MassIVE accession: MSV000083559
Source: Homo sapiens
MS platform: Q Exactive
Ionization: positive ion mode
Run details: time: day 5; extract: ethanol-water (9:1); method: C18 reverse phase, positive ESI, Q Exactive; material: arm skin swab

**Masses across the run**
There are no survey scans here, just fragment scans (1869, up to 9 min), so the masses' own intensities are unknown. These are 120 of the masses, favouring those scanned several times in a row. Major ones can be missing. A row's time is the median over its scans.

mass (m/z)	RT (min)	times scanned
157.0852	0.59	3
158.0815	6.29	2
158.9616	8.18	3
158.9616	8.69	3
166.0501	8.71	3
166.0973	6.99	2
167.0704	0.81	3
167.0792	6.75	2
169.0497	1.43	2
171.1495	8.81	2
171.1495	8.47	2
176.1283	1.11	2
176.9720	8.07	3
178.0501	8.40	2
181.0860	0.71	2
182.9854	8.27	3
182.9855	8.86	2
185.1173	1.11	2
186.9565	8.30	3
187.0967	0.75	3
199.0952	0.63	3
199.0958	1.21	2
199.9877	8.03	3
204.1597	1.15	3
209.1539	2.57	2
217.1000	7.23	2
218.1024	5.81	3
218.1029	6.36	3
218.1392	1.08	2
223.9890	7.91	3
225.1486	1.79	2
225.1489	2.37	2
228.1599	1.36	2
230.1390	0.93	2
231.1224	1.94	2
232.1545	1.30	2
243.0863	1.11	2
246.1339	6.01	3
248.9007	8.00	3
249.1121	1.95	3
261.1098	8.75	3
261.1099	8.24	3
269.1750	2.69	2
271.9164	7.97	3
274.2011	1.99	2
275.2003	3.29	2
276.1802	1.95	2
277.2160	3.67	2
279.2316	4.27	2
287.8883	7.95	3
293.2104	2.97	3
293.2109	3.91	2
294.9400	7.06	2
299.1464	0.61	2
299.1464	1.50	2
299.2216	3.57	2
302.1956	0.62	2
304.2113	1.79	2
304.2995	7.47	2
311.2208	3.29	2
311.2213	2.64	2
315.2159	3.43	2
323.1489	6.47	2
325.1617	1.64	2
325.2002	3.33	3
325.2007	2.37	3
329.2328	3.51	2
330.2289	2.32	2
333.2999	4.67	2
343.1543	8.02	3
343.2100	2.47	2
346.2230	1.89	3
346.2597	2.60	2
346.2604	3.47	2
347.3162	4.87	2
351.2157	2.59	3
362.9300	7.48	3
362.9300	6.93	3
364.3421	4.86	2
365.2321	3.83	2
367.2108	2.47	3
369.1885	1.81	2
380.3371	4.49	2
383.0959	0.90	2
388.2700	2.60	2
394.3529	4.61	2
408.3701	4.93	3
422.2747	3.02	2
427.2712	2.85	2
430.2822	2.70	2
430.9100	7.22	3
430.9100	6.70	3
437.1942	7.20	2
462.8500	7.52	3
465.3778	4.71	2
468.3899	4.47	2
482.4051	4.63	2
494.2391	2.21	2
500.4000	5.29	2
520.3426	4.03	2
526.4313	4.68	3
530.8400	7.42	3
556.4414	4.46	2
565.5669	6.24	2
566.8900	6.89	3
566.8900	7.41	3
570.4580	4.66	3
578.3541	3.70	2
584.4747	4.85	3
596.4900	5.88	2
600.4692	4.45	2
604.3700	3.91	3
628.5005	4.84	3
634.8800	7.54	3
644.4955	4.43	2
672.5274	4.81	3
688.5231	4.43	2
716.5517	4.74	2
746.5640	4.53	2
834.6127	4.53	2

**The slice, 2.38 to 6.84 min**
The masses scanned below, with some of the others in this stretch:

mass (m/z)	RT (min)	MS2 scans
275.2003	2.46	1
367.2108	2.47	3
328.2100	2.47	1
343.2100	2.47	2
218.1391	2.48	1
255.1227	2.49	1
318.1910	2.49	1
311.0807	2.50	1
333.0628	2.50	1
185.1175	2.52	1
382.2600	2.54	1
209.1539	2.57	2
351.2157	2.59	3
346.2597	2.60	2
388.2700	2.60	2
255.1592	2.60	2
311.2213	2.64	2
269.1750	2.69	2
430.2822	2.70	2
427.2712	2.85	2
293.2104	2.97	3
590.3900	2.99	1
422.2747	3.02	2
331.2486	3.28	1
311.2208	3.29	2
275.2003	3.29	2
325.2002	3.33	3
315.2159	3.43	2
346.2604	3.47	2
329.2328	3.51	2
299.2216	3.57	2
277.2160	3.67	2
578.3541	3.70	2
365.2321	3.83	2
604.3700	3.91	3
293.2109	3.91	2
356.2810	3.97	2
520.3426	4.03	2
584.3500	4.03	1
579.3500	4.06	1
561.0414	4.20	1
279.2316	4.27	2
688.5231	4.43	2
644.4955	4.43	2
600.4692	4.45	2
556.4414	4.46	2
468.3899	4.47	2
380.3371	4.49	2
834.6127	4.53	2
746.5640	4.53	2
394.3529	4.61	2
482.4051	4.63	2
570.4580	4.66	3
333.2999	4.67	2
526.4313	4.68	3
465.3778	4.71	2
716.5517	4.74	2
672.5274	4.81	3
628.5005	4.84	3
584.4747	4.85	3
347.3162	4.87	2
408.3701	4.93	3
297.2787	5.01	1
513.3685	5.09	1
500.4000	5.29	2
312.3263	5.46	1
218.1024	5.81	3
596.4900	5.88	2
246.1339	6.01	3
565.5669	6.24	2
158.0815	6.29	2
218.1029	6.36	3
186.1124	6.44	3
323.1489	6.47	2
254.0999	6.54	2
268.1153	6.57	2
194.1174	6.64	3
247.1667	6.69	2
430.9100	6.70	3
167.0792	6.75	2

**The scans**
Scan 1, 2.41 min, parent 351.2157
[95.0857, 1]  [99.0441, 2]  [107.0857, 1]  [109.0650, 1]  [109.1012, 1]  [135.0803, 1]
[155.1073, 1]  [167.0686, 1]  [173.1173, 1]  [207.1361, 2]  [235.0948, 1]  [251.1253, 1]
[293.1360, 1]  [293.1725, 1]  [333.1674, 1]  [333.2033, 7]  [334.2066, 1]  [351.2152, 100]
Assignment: The ion is C20H31O5+. A better scan would help confirm this.

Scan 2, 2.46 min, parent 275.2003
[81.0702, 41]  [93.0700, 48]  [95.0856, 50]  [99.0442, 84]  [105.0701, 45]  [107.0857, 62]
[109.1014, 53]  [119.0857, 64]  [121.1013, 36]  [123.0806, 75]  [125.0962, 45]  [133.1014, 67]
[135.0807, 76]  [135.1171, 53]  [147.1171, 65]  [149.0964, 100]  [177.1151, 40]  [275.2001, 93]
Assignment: The ion is C18H27O2+. Confidence 1.00.

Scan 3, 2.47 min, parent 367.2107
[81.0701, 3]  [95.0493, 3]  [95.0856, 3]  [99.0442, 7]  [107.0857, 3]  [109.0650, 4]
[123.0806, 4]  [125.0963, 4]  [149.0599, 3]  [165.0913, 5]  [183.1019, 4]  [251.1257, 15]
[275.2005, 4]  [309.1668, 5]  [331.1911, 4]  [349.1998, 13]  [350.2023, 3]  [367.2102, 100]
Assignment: Reads as magnesium adduct ion (MgC16H36O5Cl+). Confidence 0.67.

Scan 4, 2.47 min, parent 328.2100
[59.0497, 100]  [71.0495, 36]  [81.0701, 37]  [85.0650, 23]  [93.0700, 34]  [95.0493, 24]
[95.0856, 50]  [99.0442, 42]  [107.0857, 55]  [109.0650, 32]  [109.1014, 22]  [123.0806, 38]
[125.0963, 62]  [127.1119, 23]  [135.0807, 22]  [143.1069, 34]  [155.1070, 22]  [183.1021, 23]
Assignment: Tentative composition C17H30NO5+. Another ion of the same compound would help confirm this. Confidence 0.74.

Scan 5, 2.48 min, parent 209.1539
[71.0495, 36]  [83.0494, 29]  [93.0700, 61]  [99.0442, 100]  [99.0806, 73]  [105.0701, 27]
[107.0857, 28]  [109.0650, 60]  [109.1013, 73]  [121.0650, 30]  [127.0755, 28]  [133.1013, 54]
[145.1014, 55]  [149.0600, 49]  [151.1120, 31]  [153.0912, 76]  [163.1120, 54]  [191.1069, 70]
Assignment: Precursor loses C2H6O to 163.1120, C4H8 to 153.0912. C13H21O2+; most likely C13H20O2 as [M+H]+. No structure assigned. Confidence 0.81.

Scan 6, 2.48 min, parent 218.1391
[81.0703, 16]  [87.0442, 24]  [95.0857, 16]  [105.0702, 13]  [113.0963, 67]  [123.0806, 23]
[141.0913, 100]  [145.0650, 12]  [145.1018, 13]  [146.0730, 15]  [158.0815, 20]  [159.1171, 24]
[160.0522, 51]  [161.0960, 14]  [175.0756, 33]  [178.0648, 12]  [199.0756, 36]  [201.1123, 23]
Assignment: The ion is C10H20NO4+. Confidence 0.99.

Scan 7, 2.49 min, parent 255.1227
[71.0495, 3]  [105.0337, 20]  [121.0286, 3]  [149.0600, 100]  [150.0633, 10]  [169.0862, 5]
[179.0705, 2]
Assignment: [M+H]+ of C13H18O5, probably 2-[2-(2-hydroxyethoxy)ethoxy]ethyl benzoate, O=C(OCCOCCOCCO)c1ccccc1. Confidence 0.79. Likely class: Benzene and substituted derivatives.
Possible structures for C13H18O5 [M+H]+ (probability):
- 0.79 2-[2-(2-hydroxyethoxy)ethoxy]ethyl benzoate, O=C(OCCOCCOCCO)c1ccccc1
- 0.21 other

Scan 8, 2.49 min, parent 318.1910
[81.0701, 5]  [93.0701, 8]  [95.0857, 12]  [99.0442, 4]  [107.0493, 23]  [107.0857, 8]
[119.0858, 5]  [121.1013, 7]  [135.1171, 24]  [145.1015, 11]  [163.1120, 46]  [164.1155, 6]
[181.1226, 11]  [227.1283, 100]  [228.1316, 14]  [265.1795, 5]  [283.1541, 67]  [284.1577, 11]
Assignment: C15H28NO6+; most likely C15H24O6 as [M+NH4]+. No structure assigned. Confidence 0.97.

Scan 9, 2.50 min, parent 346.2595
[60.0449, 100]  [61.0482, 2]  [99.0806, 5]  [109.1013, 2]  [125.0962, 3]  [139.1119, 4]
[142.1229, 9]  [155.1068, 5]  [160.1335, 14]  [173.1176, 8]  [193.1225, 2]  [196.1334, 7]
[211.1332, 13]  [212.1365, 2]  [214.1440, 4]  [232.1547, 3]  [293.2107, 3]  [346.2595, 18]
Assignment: Tentative composition C18H36NO5+. A better scan would help confirm this. Confidence 0.77.

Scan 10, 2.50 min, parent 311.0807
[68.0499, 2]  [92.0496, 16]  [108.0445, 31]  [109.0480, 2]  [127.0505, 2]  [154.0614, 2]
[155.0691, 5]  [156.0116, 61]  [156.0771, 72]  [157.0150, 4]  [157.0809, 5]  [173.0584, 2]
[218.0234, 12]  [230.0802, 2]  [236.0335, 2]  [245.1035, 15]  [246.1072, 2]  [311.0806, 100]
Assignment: Putatively Sulfadimethoxine (C12H14N4O4S, [M+H]+): O=S(=O)(Nc1cc(OC)nc(OC)n1)c1ccc(N)cc1 Ambiguous: Sulfadoxine (COc1ncnc(NS(=O)(=O)c2ccc(N)cc2)c1OC) fits too. Compound class: Benzenoids / Benzene and substituted derivatives.

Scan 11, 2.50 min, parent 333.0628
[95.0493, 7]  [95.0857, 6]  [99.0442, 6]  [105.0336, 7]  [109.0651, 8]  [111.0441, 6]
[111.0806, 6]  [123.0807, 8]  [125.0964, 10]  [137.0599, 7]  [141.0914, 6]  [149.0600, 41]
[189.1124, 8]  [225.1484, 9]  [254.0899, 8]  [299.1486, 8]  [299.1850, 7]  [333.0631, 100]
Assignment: Comes out with scan 10, and together they fit one molecule, C12H14N4O4S, as [M+H]+ there and [M+Na]+ here. [M+Na]+ of C12H14N4O4S; best candidate, uncertain: Sulfadimethoxine, COc1cc(NS(=O)(=O)c2ccc(N)cc2)nc(OC)n1. Confidence 0.56. Likely class: Benzene and substituted derivatives. Another ion of the same compound would help confirm this.

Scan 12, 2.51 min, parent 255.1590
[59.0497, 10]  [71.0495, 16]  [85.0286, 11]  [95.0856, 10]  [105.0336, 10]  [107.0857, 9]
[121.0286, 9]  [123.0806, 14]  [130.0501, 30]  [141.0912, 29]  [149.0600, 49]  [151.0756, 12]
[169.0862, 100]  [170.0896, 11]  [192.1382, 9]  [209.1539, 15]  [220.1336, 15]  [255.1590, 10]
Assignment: C14H23O4+; most likely C14H22O4 as [M+H]+. No structure assigned. Confidence 0.96.

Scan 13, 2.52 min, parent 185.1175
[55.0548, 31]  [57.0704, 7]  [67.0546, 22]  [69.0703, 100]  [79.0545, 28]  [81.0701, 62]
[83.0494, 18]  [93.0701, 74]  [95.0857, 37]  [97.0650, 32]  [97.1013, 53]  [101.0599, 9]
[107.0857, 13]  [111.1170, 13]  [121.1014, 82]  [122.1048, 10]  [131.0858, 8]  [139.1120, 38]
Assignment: C10H17O3+; most likely C10H16O3 as [M+H]+. No structure assigned. Confidence 0.79.
Possible structures (probability):
- 0.18 Sebacic acid, O=C(O)CCCCCCCCC(=O)O as [M+H-H2O]+
- 0.03 oxacycloundecane-2,11-dione, O=C1CCCCCCCCC(=O)O1 as [M+H]+
- 0.79 other

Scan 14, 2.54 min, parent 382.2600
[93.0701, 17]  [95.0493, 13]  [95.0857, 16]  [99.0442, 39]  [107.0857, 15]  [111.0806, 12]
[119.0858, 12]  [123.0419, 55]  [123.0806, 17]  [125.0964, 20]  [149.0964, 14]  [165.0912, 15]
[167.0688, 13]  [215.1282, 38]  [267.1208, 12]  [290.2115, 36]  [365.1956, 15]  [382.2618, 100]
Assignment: Tentative composition C21H36NO5+. Confidence 0.73.

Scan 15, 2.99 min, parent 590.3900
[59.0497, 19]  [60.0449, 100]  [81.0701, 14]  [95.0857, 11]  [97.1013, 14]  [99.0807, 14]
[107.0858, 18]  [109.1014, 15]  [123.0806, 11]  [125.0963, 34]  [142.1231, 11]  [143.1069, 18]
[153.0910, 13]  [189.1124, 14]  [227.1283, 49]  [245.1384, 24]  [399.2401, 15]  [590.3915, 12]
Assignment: Tentative composition C30H56NO10+. Another ion of the same compound would help confirm this. Confidence 0.72.

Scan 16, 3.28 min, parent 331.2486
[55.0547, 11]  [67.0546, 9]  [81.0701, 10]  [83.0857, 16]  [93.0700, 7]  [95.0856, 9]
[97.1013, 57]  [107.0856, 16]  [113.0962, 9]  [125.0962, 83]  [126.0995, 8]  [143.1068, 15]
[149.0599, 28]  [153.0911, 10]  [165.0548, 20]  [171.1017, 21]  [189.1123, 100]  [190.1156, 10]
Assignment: C18H35O5+; most likely C18H34O5 as [M+H]+. No structure assigned. Confidence 0.97.

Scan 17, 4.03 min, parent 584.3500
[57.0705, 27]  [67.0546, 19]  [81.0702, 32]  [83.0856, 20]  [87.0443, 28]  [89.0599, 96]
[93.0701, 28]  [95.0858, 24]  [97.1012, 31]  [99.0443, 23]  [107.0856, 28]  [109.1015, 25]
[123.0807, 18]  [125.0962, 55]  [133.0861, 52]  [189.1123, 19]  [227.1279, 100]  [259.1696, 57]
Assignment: Fragments with one fitting formula: 97.1012 C7H13+, 93.0701 C7H9+, 89.0599 C4H9O2+, 87.0443 C4H7O2+, 81.0702 C6H9+. Possible markers: 89.0599 (polyethylene glycol unit). No confident formula. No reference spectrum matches.

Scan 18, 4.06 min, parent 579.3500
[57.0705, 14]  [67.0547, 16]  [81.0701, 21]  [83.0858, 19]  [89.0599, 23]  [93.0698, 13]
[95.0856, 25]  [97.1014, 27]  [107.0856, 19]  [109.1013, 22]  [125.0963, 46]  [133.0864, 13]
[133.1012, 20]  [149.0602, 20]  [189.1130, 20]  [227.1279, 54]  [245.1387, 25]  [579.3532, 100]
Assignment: The ion is C30H52NaO9+. Another ion of the same compound would help confirm this. Confidence 0.93.

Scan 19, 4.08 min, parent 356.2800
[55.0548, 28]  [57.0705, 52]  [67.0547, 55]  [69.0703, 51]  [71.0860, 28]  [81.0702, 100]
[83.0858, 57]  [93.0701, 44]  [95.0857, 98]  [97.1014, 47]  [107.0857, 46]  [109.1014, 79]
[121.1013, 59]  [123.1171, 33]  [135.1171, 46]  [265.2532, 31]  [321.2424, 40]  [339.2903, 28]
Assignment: Level 3: related to the [M+NH4]+ ion of 14-hydroxy-14-(hydroxymethyl)-5,9-dimethyltetracyclo[11.2.1.0,.0,]hexadecane-5-carboxylic acid, CC1(C(=O)O)CCCC2(C)C3CCC4CC3(CCC12)CC4(O)CO, with +H2 (+2.0157 Da). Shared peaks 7, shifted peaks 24. Likely C20H34O4, observed as [M+NH4]+. Reads as two more hydrogens (a reduced form). Treat the relationship as a lead only.

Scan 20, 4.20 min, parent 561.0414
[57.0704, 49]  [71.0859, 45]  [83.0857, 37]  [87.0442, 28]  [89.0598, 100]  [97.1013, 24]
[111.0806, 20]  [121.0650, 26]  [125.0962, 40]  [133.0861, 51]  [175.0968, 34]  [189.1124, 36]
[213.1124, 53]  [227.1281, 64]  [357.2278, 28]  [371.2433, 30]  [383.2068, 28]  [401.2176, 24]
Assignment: Fragments with one fitting formula: 133.0861 C6H13O3+, 89.0598 C4H9O2+, 83.0857 C6H11+, 71.0859 C5H11+, 57.0704 C4H9+. Possible markers: 133.0861 (polyethylene glycol unit), 89.0598 (polyethylene glycol unit). No confident formula. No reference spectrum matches.

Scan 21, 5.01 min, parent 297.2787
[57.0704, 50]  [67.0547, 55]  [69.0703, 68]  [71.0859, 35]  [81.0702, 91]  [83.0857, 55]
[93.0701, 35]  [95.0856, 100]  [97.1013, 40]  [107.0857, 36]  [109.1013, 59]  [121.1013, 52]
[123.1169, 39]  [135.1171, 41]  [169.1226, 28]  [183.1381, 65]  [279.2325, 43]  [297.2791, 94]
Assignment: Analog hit: FA 18:1 | [M+H]+ | delta +14.0157 | +CH2. (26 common, 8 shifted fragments) Formula C19H36O2, [M+H]+. Most simply one more CH2 (methylated form or homolog), position undetermined. The scaffold is a hypothesis.

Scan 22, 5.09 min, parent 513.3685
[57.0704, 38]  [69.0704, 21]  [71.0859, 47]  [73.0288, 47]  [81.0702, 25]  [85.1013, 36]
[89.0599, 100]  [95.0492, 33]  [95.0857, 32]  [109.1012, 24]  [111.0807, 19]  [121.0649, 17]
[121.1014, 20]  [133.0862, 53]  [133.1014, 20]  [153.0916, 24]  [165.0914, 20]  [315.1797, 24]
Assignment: Fragments with one fitting formula: 133.0862 C6H13O3+, 89.0599 C4H9O2+, 73.0288 C3H5O2+, 71.0859 C5H11+, 57.0704 C4H9+. Possible markers: 133.0862 (polyethylene glycol unit), 89.0599 (polyethylene glycol unit). No confident formula. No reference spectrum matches.

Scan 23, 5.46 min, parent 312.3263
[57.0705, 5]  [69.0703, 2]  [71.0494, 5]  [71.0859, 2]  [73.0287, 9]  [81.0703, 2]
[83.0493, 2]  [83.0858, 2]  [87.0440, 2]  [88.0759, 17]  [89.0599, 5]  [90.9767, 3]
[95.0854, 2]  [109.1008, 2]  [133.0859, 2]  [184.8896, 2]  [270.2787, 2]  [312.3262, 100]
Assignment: The ion is C20H42NO+. Confidence 0.97.
Possible structures for C20H41NO [M+H]+ (probability):
- 0.06 4-hexadecylmorpholine, CCCCCCCCCCCCCCCCN1CCOCC1
- 0.04 Icosanamide, CCCCCCCCCCCCCCCCCCCC(N)=O
- 0.90 other

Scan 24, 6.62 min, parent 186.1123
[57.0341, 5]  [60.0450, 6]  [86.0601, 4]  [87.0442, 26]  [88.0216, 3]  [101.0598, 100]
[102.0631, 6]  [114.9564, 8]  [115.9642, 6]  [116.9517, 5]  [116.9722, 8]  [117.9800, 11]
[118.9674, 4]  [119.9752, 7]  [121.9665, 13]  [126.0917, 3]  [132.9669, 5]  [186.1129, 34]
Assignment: Tentative composition C9H16NO3+. Confidence 0.63.

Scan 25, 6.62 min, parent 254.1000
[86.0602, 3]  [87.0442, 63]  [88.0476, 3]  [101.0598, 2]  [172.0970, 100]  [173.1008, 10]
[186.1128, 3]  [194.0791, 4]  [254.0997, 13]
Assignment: [M+Na]+ of C10H17NO5; best candidate, uncertain: 2-[acetyl(2-acetyloxyethyl)amino]ethyl acetate, CC(=O)OCCN(CCOC(C)=O)C(C)=O. Confidence 0.65. Likely class: Carboxylic acids and derivatives.
Possible structures for C10H17NO5 [M+Na]+ (probability):
- 0.65 2-[acetyl(2-acetyloxyethyl)amino]ethyl acetate, CC(=O)OCCN(CCOC(C)=O)C(C)=O
- 0.35 other

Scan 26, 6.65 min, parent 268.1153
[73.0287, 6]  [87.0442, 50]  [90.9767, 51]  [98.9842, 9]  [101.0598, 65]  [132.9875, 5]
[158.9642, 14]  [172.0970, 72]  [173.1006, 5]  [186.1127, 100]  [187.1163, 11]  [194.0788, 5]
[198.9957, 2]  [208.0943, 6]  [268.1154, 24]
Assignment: Tentative composition C11H19NNaO5+. Another ion of the same compound would help confirm this. Confidence 0.59.

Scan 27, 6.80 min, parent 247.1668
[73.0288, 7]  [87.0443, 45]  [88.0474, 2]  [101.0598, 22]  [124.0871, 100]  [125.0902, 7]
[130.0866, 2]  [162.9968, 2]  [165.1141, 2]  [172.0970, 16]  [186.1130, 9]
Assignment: Tentative composition C12H19N6+. The call may need more than this one scan. Confidence 0.76.

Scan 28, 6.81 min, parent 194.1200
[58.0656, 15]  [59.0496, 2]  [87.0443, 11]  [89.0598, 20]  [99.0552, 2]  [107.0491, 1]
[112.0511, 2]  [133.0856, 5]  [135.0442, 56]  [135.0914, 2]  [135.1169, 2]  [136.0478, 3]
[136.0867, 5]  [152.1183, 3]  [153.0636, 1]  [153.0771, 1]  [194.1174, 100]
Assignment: C11H16NO2+; most likely C11H15NO2 as [M+H]+. No structure assigned. Confidence 0.81.
Possible structures for C11H15NO2 [M+H]+ (probability):
- 0.20 Butyl 4-aminobenzoate, CCCCOC(=O)c1ccc(N)cc1
- 0.04 pentyl pyridine-4-carboxylate, CCCCCOC(=O)c1ccncc1
- 0.76 other

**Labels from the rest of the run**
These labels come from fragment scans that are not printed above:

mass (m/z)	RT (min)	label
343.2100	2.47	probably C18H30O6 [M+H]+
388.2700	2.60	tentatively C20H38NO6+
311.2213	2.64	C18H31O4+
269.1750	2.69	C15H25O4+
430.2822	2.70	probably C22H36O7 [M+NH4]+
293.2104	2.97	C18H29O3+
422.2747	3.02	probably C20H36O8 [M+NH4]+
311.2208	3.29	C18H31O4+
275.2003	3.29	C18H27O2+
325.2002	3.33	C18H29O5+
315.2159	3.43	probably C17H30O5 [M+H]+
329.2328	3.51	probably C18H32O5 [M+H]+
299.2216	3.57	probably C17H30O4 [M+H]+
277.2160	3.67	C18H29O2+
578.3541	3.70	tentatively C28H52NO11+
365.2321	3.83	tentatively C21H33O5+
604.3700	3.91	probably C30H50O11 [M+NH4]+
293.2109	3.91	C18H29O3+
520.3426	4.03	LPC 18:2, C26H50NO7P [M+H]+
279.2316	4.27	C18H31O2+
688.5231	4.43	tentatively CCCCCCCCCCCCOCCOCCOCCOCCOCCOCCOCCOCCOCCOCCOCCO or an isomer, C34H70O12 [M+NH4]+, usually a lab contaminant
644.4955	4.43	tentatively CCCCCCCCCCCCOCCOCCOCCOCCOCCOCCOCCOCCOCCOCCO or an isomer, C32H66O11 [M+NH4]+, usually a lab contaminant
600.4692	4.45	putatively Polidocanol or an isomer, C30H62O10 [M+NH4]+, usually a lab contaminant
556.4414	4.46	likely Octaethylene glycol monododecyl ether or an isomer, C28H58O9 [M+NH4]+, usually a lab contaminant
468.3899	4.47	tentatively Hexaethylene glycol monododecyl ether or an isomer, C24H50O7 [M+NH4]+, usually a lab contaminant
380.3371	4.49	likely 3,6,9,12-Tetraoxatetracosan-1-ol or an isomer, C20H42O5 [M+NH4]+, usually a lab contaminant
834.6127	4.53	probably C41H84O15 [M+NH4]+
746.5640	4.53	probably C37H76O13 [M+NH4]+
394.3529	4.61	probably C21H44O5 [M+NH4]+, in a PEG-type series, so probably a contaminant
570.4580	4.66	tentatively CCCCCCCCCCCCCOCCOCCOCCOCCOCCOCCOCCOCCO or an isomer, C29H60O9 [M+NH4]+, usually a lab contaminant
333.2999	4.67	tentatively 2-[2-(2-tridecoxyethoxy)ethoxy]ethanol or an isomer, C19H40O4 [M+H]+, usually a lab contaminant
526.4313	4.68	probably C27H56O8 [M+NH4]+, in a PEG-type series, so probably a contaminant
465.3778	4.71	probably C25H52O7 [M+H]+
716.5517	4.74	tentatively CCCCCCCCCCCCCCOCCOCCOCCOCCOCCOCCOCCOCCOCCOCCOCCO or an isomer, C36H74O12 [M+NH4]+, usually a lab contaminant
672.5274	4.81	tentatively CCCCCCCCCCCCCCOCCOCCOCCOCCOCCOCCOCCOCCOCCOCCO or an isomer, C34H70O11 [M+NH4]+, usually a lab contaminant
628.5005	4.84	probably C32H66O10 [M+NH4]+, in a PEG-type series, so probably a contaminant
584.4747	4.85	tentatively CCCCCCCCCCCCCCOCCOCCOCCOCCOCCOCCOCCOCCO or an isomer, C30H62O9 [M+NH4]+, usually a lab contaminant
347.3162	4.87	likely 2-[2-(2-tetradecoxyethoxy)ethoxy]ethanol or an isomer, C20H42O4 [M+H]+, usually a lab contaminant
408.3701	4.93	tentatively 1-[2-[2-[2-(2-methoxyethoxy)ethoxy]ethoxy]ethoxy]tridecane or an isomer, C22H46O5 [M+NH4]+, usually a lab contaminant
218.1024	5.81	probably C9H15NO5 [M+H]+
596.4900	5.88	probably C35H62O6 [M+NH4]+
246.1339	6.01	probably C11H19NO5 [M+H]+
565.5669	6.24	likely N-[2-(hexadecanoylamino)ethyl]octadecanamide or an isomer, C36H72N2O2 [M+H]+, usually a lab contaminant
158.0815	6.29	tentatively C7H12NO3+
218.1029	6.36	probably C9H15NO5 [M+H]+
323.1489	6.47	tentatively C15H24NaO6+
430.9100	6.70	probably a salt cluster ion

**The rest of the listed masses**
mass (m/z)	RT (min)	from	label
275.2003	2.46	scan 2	C18H27O2+
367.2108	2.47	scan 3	probably a magnesium adduct ion
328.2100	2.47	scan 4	tentatively C17H30NO5+
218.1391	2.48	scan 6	C10H20NO4+
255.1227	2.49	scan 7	likely 2-[2-(2-hydroxyethoxy)ethoxy]ethyl benzoate, C13H18O5 [M+H]+, usually a lab contaminant
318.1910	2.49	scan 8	probably C15H24O6 [M+NH4]+
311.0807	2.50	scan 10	putatively Sulfadimethoxine or an isomer, C12H14N4O4S [M+H]+, often an added standard
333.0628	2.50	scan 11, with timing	probably [M+Na]+ of the molecule that gives 311.0807 (putatively Sulfadimethoxine or an isomer), often an added standard
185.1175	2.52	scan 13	probably C10H16O3 [M+H]+
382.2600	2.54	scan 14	tentatively C21H36NO5+
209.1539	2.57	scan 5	probably C13H20O2 [M+H]+
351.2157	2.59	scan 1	probably C20H31O5+
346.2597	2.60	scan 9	tentatively C18H36NO5+
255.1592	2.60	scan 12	probably C14H22O4 [M+H]+
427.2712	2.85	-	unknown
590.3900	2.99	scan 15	tentatively C30H56NO10+
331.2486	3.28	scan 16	probably C18H34O5 [M+H]+
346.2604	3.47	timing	probably [M+NH4]+ of the molecule that gives 329.2328 (C18H32O5)
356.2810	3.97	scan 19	probably C20H34O4 [M+NH4]+
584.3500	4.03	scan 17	unknown
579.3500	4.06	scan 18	probably C30H52NaO9+
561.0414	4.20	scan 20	unknown
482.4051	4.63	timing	probably [M+NH4]+ of the molecule that gives 465.3778 (C25H52O7)
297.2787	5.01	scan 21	probably C19H36O2 [M+H]+
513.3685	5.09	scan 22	unknown
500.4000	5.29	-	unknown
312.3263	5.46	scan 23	C20H42NO+
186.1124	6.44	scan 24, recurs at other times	tentatively C9H16NO3+ (perhaps background, or a peak's tail)
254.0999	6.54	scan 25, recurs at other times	tentatively 2-[acetyl(2-acetyloxyethyl)amino]ethyl acetate, C10H17NO5 [M+Na]+, usually a lab contaminant (perhaps background, or a peak's tail)
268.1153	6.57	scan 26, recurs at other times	tentatively C11H19NNaO5+ (perhaps background, or a peak's tail)
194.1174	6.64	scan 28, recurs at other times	probably C11H15NO2 [M+H]+ (perhaps background, or a peak's tail)
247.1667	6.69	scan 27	tentatively C12H19N6+
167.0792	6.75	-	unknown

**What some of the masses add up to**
- At 2.50 min, 2 masses probably come from one molecule, putatively Sulfadimethoxine or an isomer (C12H14N4O4S), often an added standard: 311.0807 [M+H]+ and 333.0628 [M+Na]+.
- At 3.51 min, 2 masses probably come from one molecule, C18H32O5: 329.2328 [M+H]+ and 346.2604 [M+NH4]+.
- At 4.71 min, 2 masses probably come from one molecule, C25H52O7: 465.3778 [M+H]+ and 482.4051 [M+NH4]+.